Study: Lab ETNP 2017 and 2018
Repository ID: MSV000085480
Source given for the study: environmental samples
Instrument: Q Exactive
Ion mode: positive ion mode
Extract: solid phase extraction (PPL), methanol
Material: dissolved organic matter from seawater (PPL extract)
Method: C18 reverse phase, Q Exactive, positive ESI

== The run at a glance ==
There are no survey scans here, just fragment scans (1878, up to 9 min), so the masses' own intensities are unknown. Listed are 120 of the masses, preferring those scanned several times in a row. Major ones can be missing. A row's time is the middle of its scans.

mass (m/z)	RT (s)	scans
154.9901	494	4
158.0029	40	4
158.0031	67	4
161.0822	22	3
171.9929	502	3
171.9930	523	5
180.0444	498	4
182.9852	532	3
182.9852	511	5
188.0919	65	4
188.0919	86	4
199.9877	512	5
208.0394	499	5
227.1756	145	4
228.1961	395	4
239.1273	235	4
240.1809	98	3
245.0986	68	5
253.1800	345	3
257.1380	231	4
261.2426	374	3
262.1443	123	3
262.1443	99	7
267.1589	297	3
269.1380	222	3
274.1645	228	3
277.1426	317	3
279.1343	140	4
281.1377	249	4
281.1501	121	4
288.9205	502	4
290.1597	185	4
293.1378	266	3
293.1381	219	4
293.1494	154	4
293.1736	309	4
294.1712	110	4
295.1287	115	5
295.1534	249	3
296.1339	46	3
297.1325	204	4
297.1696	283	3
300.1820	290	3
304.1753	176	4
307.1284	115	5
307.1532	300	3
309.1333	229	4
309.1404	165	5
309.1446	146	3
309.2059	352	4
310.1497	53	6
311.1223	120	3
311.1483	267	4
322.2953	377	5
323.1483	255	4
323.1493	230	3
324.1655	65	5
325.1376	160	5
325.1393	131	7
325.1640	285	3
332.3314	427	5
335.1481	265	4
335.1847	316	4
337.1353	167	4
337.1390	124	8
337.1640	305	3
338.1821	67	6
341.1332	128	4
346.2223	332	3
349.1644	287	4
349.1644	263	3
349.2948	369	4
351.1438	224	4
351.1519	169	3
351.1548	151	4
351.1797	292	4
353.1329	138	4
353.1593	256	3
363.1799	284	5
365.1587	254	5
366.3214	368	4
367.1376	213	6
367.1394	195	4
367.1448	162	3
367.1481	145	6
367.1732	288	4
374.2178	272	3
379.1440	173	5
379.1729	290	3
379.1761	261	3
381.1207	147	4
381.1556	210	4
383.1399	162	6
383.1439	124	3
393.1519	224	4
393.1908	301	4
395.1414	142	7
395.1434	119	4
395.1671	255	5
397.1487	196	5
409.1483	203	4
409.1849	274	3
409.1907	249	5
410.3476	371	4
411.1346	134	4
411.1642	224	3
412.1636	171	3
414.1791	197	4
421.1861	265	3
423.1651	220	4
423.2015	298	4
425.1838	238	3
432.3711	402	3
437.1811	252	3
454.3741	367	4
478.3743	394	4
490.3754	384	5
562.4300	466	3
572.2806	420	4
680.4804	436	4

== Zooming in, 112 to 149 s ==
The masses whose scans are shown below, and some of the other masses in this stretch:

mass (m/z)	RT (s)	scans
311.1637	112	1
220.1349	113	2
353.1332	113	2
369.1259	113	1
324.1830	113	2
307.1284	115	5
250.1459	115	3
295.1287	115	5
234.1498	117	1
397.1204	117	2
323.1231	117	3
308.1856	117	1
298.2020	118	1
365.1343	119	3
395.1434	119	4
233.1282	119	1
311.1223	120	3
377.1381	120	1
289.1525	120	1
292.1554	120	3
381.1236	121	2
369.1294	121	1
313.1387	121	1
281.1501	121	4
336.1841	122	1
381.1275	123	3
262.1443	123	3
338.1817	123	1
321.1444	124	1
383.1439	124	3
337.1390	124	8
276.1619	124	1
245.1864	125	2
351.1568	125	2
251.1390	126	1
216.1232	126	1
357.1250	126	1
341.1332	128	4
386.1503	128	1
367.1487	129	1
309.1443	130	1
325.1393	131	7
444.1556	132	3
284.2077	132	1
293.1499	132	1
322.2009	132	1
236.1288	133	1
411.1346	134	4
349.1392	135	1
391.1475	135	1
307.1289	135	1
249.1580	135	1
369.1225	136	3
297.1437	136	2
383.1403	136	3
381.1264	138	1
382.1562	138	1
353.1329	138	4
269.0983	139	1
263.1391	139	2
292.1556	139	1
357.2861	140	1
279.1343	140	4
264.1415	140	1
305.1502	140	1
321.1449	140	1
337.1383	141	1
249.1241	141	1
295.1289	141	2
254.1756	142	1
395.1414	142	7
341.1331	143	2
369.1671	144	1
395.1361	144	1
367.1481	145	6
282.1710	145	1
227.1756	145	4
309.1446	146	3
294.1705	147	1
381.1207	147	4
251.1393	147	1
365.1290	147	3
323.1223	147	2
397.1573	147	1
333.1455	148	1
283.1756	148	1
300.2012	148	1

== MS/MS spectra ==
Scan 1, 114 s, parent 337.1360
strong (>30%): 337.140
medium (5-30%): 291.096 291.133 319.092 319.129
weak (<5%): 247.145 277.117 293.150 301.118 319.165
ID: No confident formula. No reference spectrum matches.

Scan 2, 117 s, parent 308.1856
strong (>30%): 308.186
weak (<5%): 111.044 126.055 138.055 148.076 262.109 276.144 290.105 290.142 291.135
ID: Ion formula probably C17H26NO4+.
Peak formulas, by exact mass:
- 308.186 C17H26NO4+ (precursor)
- 148.076 C9H10NO+
- 138.055 C7H8NO2+
- 126.055 C6H8NO2+
- 111.044 C6H7O2+

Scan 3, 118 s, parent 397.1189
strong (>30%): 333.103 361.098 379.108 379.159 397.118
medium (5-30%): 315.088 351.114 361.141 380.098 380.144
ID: Precursor loses H2O to 379.108, 2 H2O to 361.098, CH2O2 to 351.114, CH2O2 + H2O to 333.103. No confident formula. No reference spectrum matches.

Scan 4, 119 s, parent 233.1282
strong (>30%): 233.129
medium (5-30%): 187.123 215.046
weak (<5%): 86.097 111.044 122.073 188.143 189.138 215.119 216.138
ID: C13H17N2O2+; most likely C13H16N2O2 as [M+H]+. No structure assigned.
Peak formulas, by exact mass:
- 233.129 C13H17N2O2+ (precursor)
- 189.138 C12H17N2+ loss of CO2
- 187.123 C12H15N2+ loss of CH2O2
- 122.073 C8H10O+•
- 111.044 C6H7O2+
- 86.097 C5H12N+

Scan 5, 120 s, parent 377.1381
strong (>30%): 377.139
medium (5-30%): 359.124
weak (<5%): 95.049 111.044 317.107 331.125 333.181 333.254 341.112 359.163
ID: Low-mass fragments fit 95.049 C6H7O+. No confident formula. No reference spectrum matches.

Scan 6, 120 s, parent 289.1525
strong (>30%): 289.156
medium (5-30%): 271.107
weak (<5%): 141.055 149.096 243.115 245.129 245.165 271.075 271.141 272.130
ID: Precursor loses H2O to 271.141. Low-mass fragments fit 149.096 C10H13O+, 141.055 C7H9O3+. No confident formula. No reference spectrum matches.

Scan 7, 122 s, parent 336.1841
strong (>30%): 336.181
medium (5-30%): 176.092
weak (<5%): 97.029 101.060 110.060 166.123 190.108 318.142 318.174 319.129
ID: Precursor loses H2O to 318.174. Tentative formulas, best first: C15H30NO5S+, score 0.82. The first would be C15H29NO5S as [M+H]+. Under C15H30NO5S+: fragment formulas: 318.174 C15H28NO4S+, 190.108 C8H16NO4+, 176.092 C7H14NO4+, 166.123 C10H16NO+, 110.060 C6H8NO+, 101.060 C5H9O2+, 97.029 C5H5O2+. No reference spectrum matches.

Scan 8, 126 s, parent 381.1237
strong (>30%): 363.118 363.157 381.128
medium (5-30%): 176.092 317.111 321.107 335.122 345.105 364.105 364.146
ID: No confident formula. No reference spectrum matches.

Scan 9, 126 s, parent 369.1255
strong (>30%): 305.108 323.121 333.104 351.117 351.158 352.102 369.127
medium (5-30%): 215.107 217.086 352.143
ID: Precursor loses 2 H2O to 333.104, CH2O2 to 323.121, CH2O2 + H2O to 305.108. Tentative formulas, best first: C20H21N2O3S+, score 0.37. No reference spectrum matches.

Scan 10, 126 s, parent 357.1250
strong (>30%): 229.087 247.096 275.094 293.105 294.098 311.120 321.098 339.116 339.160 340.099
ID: Precursor loses NH3 to 340.099, CH2O2 to 311.120. No confident formula. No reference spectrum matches.

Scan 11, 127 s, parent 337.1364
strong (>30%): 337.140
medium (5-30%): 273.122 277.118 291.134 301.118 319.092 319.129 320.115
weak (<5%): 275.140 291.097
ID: No confident formula. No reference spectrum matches.

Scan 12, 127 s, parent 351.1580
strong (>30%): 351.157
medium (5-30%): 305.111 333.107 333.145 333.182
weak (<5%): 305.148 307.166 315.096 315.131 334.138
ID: No confident formula. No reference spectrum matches.

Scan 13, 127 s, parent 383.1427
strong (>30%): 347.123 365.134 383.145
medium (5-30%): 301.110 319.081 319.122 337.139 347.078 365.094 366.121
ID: Ion formula probably C17H23N2O8+.
Peak formulas, by exact mass:
- 383.145 C17H23N2O8+ (precursor)
- 365.134 C17H21N2O7+ loss of H2O
- 347.123 C17H19N2O6+ loss of 2 H2O
- 337.139 C16H21N2O6+ loss of CH2O2
- 319.081 C16H15O7+

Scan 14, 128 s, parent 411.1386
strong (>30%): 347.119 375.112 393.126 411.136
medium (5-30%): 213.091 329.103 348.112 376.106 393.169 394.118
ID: Ion formula probably C18H23N2O9+. This scan alone may not settle the call.

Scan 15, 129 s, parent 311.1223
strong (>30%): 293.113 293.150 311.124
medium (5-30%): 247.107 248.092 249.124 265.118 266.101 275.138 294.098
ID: Ion formula probably C14H19N2O6+. This scan alone may not settle the call.
Peak formulas, by exact mass:
- 311.124 C14H19N2O6+ (precursor)
- 294.098 C14H16NO6+ loss of NH3
- 293.113 C14H17N2O5+ loss of H2O
- 266.101 C13H16NO5+ loss of CH3NO
- 265.118 C13H17N2O4+ loss of CH2O2
- 249.124 C13H17N2O3+ loss of CH2O3
- 248.092 C13H14NO4+ loss of CH5NO2
- 247.107 C13H15N2O3+ loss of CH2O2 + H2O
Chance of each structure for C14H18N2O6 [M+H]+:
- NC(=O)CCC(NC(Cc1ccc(O)cc1)C(=O)O)C(=O)O, p=0.11
- something else, p=0.89

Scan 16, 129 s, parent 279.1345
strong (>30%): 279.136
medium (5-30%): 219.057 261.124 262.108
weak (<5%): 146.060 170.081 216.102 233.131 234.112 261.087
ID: Ion formula probably C14H19N2O4+. This ion alone may not settle the call.

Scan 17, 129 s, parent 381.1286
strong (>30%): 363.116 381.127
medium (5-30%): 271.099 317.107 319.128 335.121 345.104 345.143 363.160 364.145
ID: No confident formula. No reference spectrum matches.

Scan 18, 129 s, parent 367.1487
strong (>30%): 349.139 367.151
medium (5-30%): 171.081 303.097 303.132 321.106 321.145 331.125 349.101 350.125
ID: Ion formula probably C17H23N2O7+. This scan alone may not settle the call.
Peak formulas, by exact mass:
- 367.151 C17H23N2O7+ (precursor)
- 349.139 C17H21N2O6+ loss of H2O
- 321.145 C16H21N2O5+ loss of CH2O2
- 303.132 C13H21NO7+•
- 303.097 C15H15N2O5+
- 171.081 C12H11O+

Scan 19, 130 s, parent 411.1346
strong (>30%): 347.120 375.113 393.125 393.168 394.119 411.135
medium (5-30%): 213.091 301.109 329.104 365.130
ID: Ion formula probably C22H20FN2O5+.
Peak formulas, by exact mass:
- 411.135 C22H20FN2O5+ (precursor)
- 393.125 C22H18FN2O4+ loss of H2O
- 375.113 C22H16FN2O3+ loss of 2 H2O
- 365.130 C21H18FN2O3+ loss of CH2O2
- 347.120 C21H16FN2O2+ loss of CH2O2 + H2O
- 329.104 C21H15NO3+•
- 301.109 C20H15NO2+•
- 213.091 C14H13O2+

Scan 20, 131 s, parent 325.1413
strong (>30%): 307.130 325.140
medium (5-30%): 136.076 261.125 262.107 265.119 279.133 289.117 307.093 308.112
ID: C15H21N2O6+; most likely C15H20N2O6 as [M+H]+. No structure assigned.
Peak formulas, by exact mass:
- 325.140 C15H21N2O6+ (precursor)
- 308.112 C15H18NO6+ loss of NH3
- 307.130 C15H19N2O5+ loss of H2O
- 289.117 C15H17N2O4+ loss of 2 H2O
- 279.133 C14H19N2O4+ loss of CH2O2
- 265.119 C13H17N2O4+ loss of C2H4O2
- 262.107 C14H16NO4+ loss of CH5NO2
- 136.076 C8H10NO+

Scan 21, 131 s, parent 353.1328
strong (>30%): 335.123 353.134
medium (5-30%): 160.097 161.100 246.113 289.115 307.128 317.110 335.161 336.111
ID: Reads as calcium adduct ion (CaC11H27N3O5S+).

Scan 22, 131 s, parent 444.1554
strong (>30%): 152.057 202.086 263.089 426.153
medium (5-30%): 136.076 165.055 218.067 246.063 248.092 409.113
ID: Low-mass fragments fit 136.076 C8H10NO+. No confident formula. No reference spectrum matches.

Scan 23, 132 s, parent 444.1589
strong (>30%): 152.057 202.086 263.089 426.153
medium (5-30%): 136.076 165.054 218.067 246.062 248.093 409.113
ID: Low-mass fragments fit 136.076 C8H10NO+. No confident formula. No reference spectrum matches.

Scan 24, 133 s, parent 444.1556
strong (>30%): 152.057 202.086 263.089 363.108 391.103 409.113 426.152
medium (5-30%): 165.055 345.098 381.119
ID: No confident formula. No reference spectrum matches.

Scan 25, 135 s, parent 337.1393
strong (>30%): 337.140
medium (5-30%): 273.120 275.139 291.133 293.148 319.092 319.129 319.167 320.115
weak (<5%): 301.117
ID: C16H21N2O6+; most likely C16H20N2O6 as [M+H]+. No structure assigned.
Peak formulas, by exact mass:
- 337.140 C16H21N2O6+ (precursor)
- 319.129 C16H19N2O5+ loss of H2O
- 291.133 C15H19N2O4+ loss of CH2O2
- 275.139 C15H19N2O3+ loss of CH2O3
- 273.120 C12H19NO6+•

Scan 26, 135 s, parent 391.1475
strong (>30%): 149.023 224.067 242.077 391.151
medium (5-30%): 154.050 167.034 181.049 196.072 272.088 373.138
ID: Precursor loses H2O to 373.138. Low-mass fragments fit 154.050 C7H8NO3+. No confident formula. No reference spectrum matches.

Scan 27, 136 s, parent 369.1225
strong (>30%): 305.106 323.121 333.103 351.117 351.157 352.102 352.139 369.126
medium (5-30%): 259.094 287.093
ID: Precursor loses CH2O2 + H2O to 305.106. No confident formula. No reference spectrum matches.

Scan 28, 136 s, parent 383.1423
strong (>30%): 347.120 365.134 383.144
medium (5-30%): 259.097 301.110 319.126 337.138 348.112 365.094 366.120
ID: Ion formula probably C17H23N2O8+.
Peak formulas, by exact mass:
- 383.144 C17H23N2O8+ (precursor)
- 366.120 C17H20NO8+ loss of NH3
- 365.134 C17H21N2O7+ loss of H2O
- 319.126 C13H21NO8+•
- 259.097 C15H15O4+

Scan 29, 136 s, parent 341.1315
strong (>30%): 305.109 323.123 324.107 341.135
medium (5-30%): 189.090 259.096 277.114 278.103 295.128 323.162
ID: Precursor loses CH2O2 + H2O to 277.114. No confident formula. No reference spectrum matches.

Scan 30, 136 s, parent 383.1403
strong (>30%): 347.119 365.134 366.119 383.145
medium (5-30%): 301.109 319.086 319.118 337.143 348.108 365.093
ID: Precursor loses 2 H2O to 347.119. No confident formula. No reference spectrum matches.

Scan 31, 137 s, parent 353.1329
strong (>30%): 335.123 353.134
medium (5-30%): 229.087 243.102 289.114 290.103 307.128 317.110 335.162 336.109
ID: Ion formula probably C16H21N2O7+.
Peak formulas, by exact mass:
- 353.134 C16H21N2O7+ (precursor)
- 336.109 C16H18NO7+ loss of NH3
- 335.123 C16H19N2O6+ loss of H2O
- 307.128 C15H19N2O5+ loss of CH2O2
- 290.103 C15H16NO5+ loss of CH5NO2
- 243.102 C15H15O3+

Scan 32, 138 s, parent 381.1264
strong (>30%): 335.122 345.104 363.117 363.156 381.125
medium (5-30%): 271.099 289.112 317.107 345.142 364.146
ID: Precursor loses H2O to 363.117, CH2O2 to 335.122. No confident formula. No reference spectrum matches.

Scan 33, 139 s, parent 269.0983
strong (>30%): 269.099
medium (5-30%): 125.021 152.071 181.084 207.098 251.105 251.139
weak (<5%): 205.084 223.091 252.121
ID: Ion formula probably C11H18NaO6+. The call may need more than this one scan.
Peak formulas, by exact mass:
- 269.099 C11H18NaO6+ (precursor)
- 207.098 C10H16NaO3+ loss of CH2O3
- 205.084 C10H14NaO3+ loss of CH2O2 + H2O
- 181.084 C8H14NaO3+ loss of C3H4O3
- 125.021 C4H6NaO3+

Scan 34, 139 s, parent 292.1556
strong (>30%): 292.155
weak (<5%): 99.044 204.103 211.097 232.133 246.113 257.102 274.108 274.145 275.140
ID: Precursor loses H2O to 274.145, C2H6O to 246.113. Low-mass fragments fit 99.044 C5H7O2+. No confident formula. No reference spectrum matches.

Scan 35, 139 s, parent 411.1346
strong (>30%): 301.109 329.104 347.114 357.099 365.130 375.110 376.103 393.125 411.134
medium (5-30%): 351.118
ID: Precursor loses H2O to 393.125, CH2O2 to 365.130. Tentative formulas, best first: C20H22F3N2O2S+, score 0.34. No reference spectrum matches.

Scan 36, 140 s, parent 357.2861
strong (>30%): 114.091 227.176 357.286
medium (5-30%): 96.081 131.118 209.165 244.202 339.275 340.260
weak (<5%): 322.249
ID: C18H37N4O3+; most likely C18H36N4O3 as [M+H]+. No structure assigned.
Peak formulas, by exact mass:
- 357.286 C18H37N4O3+ (precursor)
- 340.260 C18H34N3O3+ loss of NH3
- 339.275 C18H35N4O2+ loss of H2O
- 322.249 C18H32N3O2+ loss of H2O + NH3
- 244.202 C12H26N3O2+
- 227.176 C12H23N2O2+
- 209.165 C12H21N2O+
- 131.118 C6H15N2O+
- 114.091 C6H12NO+
- 96.081 C6H10N+
Chance of each structure for C18H36N4O3 [M+H]+:
- NCCCCCC(=O)NCCCCCC(=O)NCCCCCC(N)=O (in silico), p=0.21
- something else, p=0.79

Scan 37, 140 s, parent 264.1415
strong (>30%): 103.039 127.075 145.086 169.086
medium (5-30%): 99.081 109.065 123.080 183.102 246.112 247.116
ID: Low-mass fragments fit 109.065 C7H9O+, 99.081 C6H11O+. No confident formula. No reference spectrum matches.

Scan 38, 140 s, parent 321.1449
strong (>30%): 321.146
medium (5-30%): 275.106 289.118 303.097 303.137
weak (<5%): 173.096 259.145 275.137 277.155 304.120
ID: Ion formula C16H21N2O5+; adduct and structure open.

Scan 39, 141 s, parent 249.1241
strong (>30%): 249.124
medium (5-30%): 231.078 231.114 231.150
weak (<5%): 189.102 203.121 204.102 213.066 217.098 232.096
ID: Precursor loses H2O to 231.114, CH4O to 217.098, CH3NO to 204.102, C2H4O2 to 189.102. No confident formula. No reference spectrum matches.

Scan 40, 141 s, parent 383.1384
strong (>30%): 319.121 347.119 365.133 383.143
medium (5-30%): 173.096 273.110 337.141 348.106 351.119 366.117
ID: Reads as calcium adduct ion (CaC12H29N3O6S+). This scan alone may not settle the call.

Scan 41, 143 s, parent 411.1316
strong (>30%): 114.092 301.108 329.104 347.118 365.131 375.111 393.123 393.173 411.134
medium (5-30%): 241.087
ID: Precursor loses 2 H2O to 375.111. Low-mass fragments fit 114.092 C6H12NO+. No confident formula. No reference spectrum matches.

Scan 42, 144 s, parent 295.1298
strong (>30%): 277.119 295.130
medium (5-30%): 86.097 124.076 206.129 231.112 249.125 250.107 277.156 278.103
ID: C14H19N2O5+; most likely C14H18N2O5 as [M+H]+. No structure assigned.
Peak formulas, by exact mass:
- 295.130 C14H19N2O5+ (precursor)
- 278.103 C14H16NO5+ loss of NH3
- 277.119 C14H17N2O4+ loss of H2O
- 250.107 C13H16NO4+ loss of CH3NO
- 231.112 C13H15N2O2+ loss of CH2O2 + H2O
- 124.076 C7H10NO+
- 86.097 C5H12N+

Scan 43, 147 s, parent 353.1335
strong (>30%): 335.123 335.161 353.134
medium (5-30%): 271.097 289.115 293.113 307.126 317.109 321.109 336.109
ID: Ion formula probably C16H21N2O7+. This scan alone may not settle the call.
Peak formulas, by exact mass:
- 353.134 C16H21N2O7+ (precursor)
- 336.109 C16H18NO7+ loss of NH3
- 335.123 C16H19N2O6+ loss of H2O
- 321.109 C15H17N2O6+ loss of CH4O
- 293.113 C14H17N2O5+ loss of C2H4O2
- 289.115 C12H19NO7+•

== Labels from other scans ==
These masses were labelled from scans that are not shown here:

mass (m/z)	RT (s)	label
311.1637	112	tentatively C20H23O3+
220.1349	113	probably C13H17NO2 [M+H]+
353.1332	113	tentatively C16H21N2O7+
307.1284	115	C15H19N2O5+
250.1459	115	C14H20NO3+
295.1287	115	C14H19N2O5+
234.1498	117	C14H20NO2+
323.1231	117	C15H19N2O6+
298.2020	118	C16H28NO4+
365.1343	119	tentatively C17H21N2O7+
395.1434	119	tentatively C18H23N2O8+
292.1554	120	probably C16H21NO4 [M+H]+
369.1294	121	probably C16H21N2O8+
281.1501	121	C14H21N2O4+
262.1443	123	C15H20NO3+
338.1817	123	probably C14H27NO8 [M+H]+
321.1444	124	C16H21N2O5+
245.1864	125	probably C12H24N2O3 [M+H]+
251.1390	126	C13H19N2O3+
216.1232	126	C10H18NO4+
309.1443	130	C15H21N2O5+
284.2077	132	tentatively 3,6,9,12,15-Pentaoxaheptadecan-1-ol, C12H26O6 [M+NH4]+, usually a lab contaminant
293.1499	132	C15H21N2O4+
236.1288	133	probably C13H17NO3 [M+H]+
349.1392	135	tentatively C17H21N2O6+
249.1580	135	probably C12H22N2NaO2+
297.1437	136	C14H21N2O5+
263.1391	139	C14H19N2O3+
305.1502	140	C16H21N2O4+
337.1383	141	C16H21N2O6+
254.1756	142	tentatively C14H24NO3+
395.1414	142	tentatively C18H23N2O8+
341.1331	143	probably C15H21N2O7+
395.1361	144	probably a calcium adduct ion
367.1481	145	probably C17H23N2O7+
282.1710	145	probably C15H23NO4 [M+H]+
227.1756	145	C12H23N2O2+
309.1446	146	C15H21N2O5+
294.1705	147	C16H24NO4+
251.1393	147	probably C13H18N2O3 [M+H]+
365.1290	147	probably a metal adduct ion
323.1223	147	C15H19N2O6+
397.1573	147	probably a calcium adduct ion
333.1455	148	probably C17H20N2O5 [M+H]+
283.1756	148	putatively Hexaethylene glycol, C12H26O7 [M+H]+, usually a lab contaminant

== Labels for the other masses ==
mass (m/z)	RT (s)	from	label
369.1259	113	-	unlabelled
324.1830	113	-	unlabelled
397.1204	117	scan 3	unlabelled
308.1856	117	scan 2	tentatively C17H26NO4+
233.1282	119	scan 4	probably C13H16N2O2 [M+H]+
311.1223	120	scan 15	tentatively C14H19N2O6+
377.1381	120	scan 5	unlabelled
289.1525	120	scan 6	unlabelled
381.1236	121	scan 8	unlabelled
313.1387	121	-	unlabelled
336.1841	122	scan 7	unlabelled
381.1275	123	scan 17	unlabelled
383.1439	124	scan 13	tentatively C17H23N2O8+
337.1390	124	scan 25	probably C16H20N2O6 [M+H]+
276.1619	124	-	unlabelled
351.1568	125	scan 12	unlabelled
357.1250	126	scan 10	unlabelled
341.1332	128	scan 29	unlabelled
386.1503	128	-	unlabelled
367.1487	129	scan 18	tentatively C17H23N2O7+
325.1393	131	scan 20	probably C15H20N2O6 [M+H]+
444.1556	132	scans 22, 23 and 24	unlabelled
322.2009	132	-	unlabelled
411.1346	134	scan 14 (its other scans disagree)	tentatively C18H23N2O9+
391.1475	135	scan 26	unlabelled
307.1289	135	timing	probably [M+H-H2O]+ of the molecule that gives 325.1393 (C15H20N2O6)
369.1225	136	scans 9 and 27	unlabelled
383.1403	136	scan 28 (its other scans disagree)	tentatively C17H23N2O8+
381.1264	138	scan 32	unlabelled
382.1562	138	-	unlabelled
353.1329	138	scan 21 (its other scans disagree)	probably a calcium adduct ion
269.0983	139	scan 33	tentatively C11H18NaO6+
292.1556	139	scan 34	unlabelled
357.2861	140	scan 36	probably C18H36N4O3 [M+H]+
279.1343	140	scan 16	tentatively C14H19N2O4+
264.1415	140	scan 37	unlabelled
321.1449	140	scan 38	probably C16H21N2O5+
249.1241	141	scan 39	unlabelled
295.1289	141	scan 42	probably C14H18N2O5 [M+H]+
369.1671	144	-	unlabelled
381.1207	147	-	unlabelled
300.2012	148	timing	probably [M+NH4]+ of the molecule that gives 283.1756 (putatively Hexaethylene glycol), usually a lab contaminant

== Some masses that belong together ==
- At 131 s, 2 masses probably come from one molecule, C15H20N2O6: 325.1393 [M+H]+ and 307.1289 [M+H-H2O]+.
- At 148 s, 2 masses probably come from one molecule, putatively Hexaethylene glycol (C12H26O7), usually a lab contaminant: 283.1756 [M+H]+ and 300.2012 [M+NH4]+.